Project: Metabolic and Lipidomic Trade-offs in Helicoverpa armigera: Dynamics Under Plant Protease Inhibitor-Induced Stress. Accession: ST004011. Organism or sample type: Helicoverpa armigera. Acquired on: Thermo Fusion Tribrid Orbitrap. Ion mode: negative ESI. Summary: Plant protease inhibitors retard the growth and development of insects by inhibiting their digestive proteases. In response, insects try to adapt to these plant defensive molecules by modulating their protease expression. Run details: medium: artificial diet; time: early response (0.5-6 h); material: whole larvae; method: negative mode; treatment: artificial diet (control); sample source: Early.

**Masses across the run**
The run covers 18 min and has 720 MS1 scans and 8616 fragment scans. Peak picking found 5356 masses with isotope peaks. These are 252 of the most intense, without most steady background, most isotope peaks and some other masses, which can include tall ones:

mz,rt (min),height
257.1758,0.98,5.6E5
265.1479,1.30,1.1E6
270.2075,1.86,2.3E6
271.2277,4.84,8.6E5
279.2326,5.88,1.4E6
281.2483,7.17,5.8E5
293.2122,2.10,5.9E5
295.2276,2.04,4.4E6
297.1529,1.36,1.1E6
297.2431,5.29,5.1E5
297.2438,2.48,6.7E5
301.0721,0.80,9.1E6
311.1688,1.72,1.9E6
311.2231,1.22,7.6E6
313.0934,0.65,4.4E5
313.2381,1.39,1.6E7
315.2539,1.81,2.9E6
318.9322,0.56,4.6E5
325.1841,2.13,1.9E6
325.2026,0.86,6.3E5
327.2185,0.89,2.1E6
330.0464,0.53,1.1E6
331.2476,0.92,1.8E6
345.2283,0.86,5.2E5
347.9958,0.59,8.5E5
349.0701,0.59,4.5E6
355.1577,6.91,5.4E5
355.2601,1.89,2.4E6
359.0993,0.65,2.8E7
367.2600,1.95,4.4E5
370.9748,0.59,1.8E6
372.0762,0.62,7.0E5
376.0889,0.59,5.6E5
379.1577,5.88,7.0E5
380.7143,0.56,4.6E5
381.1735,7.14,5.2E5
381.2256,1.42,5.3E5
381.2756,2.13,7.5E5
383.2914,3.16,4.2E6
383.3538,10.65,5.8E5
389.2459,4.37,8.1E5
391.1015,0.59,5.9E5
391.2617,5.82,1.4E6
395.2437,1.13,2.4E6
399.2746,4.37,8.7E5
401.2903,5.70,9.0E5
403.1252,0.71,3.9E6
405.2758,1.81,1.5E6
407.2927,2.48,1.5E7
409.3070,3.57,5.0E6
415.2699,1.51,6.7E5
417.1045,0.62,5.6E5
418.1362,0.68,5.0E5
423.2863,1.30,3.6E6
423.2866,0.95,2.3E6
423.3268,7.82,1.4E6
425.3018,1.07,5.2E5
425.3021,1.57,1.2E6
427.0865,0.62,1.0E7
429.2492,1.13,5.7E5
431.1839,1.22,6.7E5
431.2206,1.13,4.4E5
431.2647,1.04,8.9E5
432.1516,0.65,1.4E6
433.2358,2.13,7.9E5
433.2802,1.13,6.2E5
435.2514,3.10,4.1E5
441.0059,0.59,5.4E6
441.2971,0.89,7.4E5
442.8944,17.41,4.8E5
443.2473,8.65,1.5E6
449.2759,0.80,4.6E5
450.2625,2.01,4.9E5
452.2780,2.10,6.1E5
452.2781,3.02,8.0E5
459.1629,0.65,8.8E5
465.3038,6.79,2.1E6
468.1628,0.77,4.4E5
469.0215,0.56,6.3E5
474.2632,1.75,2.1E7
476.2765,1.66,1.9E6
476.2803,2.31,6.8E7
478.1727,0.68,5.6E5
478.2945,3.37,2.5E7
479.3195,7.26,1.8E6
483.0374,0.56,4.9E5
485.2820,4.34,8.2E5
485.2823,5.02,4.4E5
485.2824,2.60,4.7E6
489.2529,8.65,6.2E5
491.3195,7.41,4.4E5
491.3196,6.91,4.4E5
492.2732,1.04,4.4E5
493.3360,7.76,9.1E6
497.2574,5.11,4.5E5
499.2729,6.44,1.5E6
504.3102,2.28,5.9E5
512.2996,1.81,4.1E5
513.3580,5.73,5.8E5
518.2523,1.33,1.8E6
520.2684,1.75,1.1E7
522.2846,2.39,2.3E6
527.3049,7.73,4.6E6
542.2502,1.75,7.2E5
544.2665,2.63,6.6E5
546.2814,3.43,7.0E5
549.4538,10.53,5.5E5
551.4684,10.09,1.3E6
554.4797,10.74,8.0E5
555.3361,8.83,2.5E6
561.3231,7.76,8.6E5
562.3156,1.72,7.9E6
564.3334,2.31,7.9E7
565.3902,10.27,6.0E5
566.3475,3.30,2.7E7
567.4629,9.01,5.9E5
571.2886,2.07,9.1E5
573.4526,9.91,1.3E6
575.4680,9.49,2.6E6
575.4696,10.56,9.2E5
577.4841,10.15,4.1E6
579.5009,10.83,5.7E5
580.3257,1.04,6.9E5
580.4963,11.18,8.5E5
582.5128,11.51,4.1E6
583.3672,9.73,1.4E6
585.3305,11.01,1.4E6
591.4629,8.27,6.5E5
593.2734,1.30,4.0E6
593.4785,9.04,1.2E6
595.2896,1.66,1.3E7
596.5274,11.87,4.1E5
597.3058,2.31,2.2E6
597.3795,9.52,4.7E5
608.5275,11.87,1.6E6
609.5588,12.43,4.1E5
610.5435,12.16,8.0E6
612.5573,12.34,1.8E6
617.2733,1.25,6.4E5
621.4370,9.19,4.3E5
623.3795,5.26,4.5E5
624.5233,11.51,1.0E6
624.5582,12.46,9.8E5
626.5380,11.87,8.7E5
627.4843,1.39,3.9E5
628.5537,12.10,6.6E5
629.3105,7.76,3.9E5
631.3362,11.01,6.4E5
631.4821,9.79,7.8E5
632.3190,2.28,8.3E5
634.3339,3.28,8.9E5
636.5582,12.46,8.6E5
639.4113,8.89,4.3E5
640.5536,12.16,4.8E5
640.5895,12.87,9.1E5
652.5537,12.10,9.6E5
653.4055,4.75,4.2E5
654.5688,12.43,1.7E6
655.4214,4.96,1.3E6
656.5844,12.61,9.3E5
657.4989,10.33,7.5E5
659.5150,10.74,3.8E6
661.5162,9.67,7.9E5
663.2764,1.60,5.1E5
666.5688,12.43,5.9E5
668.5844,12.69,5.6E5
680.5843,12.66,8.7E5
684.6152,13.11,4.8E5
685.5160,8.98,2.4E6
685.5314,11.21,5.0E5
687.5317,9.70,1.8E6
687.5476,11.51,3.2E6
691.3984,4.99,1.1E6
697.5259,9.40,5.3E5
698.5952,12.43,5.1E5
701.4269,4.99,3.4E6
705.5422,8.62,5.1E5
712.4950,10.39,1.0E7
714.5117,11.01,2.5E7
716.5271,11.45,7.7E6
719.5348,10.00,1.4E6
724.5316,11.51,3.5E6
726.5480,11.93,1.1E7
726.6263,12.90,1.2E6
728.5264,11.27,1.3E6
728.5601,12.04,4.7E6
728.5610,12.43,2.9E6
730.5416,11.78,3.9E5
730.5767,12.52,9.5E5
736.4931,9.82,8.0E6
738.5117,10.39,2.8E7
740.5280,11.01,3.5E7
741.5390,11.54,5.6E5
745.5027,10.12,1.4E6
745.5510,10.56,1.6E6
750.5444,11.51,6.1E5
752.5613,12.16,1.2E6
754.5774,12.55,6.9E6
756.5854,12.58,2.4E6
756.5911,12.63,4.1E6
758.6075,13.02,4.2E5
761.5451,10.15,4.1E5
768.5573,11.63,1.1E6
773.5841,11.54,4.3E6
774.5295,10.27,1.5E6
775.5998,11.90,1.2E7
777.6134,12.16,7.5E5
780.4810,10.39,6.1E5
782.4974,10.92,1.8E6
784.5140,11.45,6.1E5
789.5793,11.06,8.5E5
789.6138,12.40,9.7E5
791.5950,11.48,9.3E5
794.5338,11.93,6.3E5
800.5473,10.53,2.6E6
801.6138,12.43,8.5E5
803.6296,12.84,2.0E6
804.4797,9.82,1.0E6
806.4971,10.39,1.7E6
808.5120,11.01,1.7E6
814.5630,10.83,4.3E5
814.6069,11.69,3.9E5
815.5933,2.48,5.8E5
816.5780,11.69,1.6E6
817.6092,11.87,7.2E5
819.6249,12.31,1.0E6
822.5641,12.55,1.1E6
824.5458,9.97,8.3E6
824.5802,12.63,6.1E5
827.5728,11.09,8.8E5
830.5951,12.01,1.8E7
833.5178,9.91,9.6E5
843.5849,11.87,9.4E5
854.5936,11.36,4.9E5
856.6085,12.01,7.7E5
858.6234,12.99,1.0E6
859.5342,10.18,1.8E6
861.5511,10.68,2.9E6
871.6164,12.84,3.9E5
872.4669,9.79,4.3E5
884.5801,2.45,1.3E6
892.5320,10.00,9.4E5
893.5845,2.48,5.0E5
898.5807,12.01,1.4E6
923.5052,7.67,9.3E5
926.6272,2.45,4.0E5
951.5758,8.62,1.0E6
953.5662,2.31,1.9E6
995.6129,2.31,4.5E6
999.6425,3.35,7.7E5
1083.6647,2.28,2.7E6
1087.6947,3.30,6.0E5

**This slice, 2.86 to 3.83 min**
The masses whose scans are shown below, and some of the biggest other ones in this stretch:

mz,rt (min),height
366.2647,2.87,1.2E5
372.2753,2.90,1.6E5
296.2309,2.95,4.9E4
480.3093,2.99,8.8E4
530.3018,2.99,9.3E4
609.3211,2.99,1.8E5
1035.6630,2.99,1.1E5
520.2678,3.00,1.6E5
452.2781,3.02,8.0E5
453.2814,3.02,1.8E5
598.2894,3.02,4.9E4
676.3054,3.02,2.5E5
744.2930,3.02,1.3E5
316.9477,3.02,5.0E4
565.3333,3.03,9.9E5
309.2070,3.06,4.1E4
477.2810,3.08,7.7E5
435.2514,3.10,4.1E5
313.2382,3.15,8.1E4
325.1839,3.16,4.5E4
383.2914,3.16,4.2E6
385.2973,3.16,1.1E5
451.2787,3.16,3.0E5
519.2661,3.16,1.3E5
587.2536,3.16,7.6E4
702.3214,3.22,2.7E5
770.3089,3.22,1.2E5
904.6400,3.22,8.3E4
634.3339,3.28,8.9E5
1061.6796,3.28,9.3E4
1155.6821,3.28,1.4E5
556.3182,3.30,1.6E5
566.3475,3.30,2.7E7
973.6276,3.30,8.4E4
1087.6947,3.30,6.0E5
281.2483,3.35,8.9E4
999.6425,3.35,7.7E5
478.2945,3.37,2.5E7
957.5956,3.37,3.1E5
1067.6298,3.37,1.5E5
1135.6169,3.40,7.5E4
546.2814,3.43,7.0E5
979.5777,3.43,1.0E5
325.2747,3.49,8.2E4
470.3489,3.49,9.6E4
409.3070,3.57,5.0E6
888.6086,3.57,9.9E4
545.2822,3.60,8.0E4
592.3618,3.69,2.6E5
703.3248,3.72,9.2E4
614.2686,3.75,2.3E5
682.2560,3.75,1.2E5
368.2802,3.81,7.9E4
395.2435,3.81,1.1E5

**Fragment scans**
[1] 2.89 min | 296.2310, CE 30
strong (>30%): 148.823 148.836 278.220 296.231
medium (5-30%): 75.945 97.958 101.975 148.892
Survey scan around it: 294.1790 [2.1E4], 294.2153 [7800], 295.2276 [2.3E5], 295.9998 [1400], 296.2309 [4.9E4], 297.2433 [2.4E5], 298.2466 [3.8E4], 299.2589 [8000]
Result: Best ion formula, uncertain: C18H31O3-. The selected precursor is its M+1 isotope peak.

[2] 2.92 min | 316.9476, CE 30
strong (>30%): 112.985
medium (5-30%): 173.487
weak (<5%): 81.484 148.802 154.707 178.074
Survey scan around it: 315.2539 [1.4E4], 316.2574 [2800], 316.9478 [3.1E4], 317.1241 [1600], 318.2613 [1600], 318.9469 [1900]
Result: Reads as inorganic or metal-containing ion. This scan alone may not settle the call. Confidence 0.78.

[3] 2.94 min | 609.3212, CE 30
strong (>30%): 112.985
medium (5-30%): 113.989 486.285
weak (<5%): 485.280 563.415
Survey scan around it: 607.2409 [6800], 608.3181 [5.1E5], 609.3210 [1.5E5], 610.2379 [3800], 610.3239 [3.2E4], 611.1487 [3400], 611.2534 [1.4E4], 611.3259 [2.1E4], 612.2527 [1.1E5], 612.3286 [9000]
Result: Formula candidates: C23H53N4O10S2- 0.39. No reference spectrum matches.

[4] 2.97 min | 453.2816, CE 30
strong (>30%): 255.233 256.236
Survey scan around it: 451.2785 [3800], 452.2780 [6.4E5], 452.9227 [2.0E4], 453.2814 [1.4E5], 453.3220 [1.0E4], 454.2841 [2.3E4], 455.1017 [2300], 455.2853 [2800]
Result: Ion formula C21H43NO7P-; adduct and structure open. The selected precursor is its M+1 isotope peak.

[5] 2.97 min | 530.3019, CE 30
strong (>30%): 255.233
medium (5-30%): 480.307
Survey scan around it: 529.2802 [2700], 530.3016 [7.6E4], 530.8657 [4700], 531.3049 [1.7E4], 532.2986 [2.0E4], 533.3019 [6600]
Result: Likely the lipid LPC 16:0 (C24H50NO7P, [M+Cl]-). Confidence 0.78.
Fragment ions:
255.233 C16H31O2-

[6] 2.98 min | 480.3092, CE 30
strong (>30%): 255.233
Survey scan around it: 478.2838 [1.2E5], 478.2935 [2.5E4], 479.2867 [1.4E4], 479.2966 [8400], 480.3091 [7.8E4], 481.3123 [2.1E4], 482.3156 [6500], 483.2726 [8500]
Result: Best ion formula, uncertain: C25H42N3O6-. Confidence 0.68.
Fragment ions:
255.233 C16H31O2-
Candidates for C25H43N3O6 [M-H]-, with the chance of each:
P-Ara-C, CCCCCCCCCCCCCCCC(=O)OCC1OC(n2ccc(N)nc2=O)C(O)C1O 0.46
something else 0.54

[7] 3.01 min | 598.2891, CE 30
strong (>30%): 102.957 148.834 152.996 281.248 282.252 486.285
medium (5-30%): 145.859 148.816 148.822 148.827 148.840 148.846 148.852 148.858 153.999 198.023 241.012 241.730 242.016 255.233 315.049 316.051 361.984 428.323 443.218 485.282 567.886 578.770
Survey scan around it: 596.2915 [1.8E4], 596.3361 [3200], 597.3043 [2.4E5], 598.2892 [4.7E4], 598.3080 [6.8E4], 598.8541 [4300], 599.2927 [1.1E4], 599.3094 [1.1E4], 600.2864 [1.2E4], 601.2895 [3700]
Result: Best ion formula, uncertain: C25H51ClNNaO9P-. Another ion of the same compound would help confirm this. The spectrum may be mixed.

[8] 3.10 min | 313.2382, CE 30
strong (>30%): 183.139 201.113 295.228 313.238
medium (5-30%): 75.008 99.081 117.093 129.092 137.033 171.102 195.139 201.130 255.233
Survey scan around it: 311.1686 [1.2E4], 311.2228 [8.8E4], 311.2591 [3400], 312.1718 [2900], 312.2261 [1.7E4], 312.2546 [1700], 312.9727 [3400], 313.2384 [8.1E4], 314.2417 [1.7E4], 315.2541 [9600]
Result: Likely the lipid FA 18:1;O2 (C18H34O4, [M-H]-). Confidence 0.77.
Fragment ions:
313.238 C18H33O4- precursor
295.228 C18H31O3- loss of H2O
255.233 C16H31O2- loss of C2H2O2
201.113 C10H17O4-
195.139 C12H19O2-
183.139 C11H19O2-
171.102 C9H15O3-
129.092 C7H13O2-
99.081 C6H11O-
75.008 C2H3O3-

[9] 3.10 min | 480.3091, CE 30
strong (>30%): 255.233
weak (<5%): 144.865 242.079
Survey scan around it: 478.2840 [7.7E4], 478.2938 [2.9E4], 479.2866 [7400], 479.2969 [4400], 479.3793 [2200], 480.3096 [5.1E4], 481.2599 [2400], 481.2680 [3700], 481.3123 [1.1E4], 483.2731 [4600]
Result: C23H47NO7P-; most likely C23H48NO7P as [M-H]-. No structure assigned. Confidence 0.74.
Fragment ions:
255.233 C16H31O2-
242.079 C7H17NO6P-
Candidates for C23H48NO7P [M-H]-, with the chance of each:
CCCCCCCCCCCCCCCC(=O)OCC(O)COP(=O)(O)OCCN(C)C 0.25
CCCCCCCCCCCCCCCC(=O)OC(COCC)COP(=O)(O)OCCN 0.06
something else 0.69

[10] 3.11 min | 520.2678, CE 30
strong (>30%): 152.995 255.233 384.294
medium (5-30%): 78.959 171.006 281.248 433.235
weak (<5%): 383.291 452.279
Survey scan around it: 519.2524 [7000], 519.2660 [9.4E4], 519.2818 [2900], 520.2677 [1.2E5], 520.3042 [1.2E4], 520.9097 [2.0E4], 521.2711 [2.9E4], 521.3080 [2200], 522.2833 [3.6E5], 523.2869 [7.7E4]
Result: A weak lead: LPS 18:2, C24H44NO9P, [M-H]-. Confidence 0.65.
Fragment ions:
433.235 C21H38O7P- loss of C3H5NO2
281.248 C18H33O2-
255.233 C16H31O2-
171.006 C3H8O6P-
152.995 C3H6O5P-
78.959 O3P-

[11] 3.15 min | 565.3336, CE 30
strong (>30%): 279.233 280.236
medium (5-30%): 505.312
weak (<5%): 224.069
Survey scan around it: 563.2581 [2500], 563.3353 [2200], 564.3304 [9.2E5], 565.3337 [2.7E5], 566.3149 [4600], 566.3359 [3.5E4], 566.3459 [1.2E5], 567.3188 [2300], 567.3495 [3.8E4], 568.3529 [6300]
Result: Ion formula C27H51NO9P-; adduct and structure open. The selected precursor is its M+1 isotope peak.

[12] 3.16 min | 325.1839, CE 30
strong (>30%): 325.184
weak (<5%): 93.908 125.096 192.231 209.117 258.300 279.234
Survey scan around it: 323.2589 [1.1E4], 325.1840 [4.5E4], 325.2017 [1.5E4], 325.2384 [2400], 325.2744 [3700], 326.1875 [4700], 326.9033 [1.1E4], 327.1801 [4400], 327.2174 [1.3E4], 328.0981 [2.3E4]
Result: Best ion formula, uncertain: C18H29O3S-. This scan alone may not settle the call.

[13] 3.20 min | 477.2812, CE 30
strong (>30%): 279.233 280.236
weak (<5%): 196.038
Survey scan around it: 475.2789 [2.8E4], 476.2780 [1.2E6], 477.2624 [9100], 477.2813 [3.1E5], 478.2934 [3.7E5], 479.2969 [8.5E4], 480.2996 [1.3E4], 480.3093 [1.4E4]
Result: Ion formula C23H43NO7P-; adduct and structure open. The selected precursor is its M+1 isotope peak.

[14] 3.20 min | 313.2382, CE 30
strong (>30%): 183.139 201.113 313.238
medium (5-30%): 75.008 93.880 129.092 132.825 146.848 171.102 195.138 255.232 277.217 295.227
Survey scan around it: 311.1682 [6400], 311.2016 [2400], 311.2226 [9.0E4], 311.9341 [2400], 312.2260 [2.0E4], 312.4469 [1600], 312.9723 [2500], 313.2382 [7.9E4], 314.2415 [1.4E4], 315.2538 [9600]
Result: Likely the lipid FA 18:1;O2 (C18H34O4, [M-H]-). Confidence 0.78.
Fragment ions:
313.238 C18H33O4- precursor
295.227 C18H31O3- loss of H2O
277.217 C18H29O2- loss of 2 H2O
255.232 C16H31O2- loss of C2H2O2
201.113 C10H17O4-
195.138 C12H19O2-
183.139 C11H19O2-
171.102 C9H15O3-
129.092 C7H13O2-
75.008 C2H3O3-

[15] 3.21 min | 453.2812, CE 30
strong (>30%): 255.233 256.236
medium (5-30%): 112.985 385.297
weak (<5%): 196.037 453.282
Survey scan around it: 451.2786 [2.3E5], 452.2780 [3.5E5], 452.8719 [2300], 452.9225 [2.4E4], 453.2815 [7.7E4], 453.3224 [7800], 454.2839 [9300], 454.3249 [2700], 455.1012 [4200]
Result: Ion formula C21H43NO7P-; adduct and structure open. The selected precursor is its M+1 isotope peak.

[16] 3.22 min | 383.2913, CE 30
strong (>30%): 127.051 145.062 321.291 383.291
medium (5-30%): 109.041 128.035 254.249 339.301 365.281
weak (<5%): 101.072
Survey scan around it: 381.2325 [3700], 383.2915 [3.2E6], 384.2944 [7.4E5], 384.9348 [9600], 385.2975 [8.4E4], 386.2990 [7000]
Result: Ion formula C21H39N2O4-; adduct and structure open. Confidence 1.00.
Fragment ions:
383.291 C21H39N2O4- precursor
365.281 C21H37N2O3- loss of H2O
339.301 C20H39N2O2- loss of CO2
321.291 C20H37N2O- loss of CH2O3
254.249 C16H32NO-
145.062 C5H9N2O3-
128.035 C5H6NO3-
127.051 C5H7N2O2-
109.041 C5H5N2O-
101.072 C4H9N2O-

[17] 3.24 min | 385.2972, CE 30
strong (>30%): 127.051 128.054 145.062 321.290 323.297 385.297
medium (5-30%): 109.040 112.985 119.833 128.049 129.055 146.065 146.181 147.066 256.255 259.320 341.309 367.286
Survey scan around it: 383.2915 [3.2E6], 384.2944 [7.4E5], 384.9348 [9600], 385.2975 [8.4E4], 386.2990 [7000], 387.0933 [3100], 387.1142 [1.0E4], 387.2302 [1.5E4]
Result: Losses from the precursor: C5H7NO3 to 256.255. No formula scored well. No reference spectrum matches.

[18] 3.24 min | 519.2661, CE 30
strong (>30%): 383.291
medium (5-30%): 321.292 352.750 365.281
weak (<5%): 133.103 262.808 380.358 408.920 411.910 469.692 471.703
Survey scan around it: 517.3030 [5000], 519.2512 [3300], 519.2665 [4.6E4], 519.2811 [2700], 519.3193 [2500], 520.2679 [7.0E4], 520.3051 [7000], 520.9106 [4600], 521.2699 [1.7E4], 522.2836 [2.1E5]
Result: No formula scored well. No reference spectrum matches.

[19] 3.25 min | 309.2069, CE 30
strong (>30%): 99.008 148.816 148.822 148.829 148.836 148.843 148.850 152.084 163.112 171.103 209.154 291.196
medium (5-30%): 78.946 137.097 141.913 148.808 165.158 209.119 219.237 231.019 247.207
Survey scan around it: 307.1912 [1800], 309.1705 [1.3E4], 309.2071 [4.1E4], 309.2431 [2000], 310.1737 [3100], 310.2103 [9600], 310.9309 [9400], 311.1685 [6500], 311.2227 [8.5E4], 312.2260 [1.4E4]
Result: Ion formula C18H29O4-; adduct and structure open. Much of the strong signal is not assigned to this ion.

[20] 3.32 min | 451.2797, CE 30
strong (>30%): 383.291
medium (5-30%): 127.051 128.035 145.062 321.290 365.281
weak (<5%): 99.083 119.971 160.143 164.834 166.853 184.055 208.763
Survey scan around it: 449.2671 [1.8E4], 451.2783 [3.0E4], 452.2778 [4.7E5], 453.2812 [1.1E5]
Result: [M-H+HCOONa]- of C21H40N2O4; probably Gln-C16:0, CCCCCCCCCCCCCCCC(=O)NC(CCC(N)=O)C(=O)O or a near isomer. Another ion of the same compound would help confirm this. Confidence 0.80.
Fragment ions:
365.281 C21H37N2O3- loss of CH3NaO3
145.062 C5H9N2O3-
128.035 C5H6NO3-
127.051 C5H7N2O2-

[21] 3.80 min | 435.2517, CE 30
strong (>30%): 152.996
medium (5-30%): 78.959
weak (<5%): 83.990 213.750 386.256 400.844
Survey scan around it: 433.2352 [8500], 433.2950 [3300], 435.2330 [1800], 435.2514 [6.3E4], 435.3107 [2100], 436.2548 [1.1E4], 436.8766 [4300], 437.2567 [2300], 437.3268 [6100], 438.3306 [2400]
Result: Ion formula C21H40O7P-; adduct and structure open. Confidence 0.93. Likely class: Glycerophospholipids. May be an in-source fragment.
Fragment ions:
152.996 C3H6O5P-
78.959 O3P-

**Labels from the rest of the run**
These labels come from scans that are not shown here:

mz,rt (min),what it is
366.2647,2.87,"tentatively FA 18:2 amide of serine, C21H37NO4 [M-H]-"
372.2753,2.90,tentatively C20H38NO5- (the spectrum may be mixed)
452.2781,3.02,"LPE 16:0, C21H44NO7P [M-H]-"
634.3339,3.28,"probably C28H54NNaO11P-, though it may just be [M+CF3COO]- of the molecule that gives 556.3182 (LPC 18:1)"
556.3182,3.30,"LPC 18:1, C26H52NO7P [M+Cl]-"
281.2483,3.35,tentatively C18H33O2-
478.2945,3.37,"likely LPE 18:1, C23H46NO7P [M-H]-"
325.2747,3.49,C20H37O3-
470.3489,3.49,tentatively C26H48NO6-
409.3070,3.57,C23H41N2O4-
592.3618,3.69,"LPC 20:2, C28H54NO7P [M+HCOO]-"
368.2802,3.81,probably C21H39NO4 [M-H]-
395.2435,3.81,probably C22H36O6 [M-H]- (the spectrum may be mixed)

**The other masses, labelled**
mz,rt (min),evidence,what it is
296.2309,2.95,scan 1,perhaps an isotope peak of C18H31O3-
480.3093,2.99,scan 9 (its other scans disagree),probably C23H48NO7P [M-H]-
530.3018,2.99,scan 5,"likely LPC 16:0, C24H50NO7P [M+Cl]-"
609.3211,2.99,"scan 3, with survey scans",probably an isotope peak of 608.3180
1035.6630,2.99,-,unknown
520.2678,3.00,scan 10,"tentatively LPS 18:2, C24H44NO9P [M-H]-"
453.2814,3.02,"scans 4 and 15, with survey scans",probably an isotope peak of 452.2781
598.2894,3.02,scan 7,tentatively C25H51ClNNaO9P- (the spectrum may be mixed)
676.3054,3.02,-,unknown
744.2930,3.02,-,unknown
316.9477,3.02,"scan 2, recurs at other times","probably an inorganic or metal-containing ion (perhaps background, or a peak's tail)"
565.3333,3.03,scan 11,perhaps an isotope peak of C27H51NO9P-
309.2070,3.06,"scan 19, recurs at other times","probably C18H29O4- (the spectrum may be mixed) (perhaps background, or a peak's tail)"
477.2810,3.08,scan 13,perhaps an isotope peak of C23H43NO7P-
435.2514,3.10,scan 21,C21H40O7P-
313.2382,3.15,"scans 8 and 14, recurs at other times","likely FA 18:1;O2, C18H34O4 [M-H]- (perhaps background, or a peak's tail)"
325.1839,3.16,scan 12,tentatively C18H29O3S-
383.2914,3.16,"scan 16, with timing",probably [M-H]- of the molecule that gives 451.2787 (likely Gln-C16:0 or an isomer)
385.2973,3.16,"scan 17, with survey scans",probably an isotope peak of 383.2914
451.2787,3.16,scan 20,"likely Gln-C16:0 or an isomer, C21H40N2O4 [M-H+HCOONa]-"
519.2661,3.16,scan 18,unknown
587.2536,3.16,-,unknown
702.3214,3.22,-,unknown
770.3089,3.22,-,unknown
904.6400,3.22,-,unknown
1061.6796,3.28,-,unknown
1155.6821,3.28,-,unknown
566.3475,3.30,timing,probably [M+HCOO]- of the molecule that gives 556.3182 (LPC 18:1)
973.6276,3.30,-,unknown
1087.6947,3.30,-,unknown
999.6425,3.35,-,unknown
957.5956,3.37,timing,probably [2M-H]- of the molecule that gives 478.2945 (likely LPE 18:1)
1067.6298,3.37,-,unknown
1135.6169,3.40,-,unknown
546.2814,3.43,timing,probably [M-H+HCOONa]- of the molecule that gives 478.2945 (likely LPE 18:1)
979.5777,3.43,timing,probably [2M+Na-2H]- of the molecule that gives 478.2945 (likely LPE 18:1)
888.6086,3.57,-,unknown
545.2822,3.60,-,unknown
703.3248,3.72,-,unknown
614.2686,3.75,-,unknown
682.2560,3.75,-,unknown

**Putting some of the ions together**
- At 3.16 min, 2 masses probably come from one molecule, likely Gln-C16:0 or an isomer (C21H40N2O4): 451.2787 [M-H+HCOONa]- and 383.2914 [M-H]-.
- At 3.30 min, 2 masses probably come from one molecule, LPC 18:1 (C26H52NO7P): 556.3182 [M+Cl]- and 566.3475 [M+HCOO]-.
- At 3.37 min, 4 masses probably come from one molecule, likely LPE 18:1 (C23H46NO7P): 478.2945 [M-H]-, 546.2814 [M-H+HCOONa]-, 957.5956 [2M-H]- and 979.5777 [2M+Na-2H]-.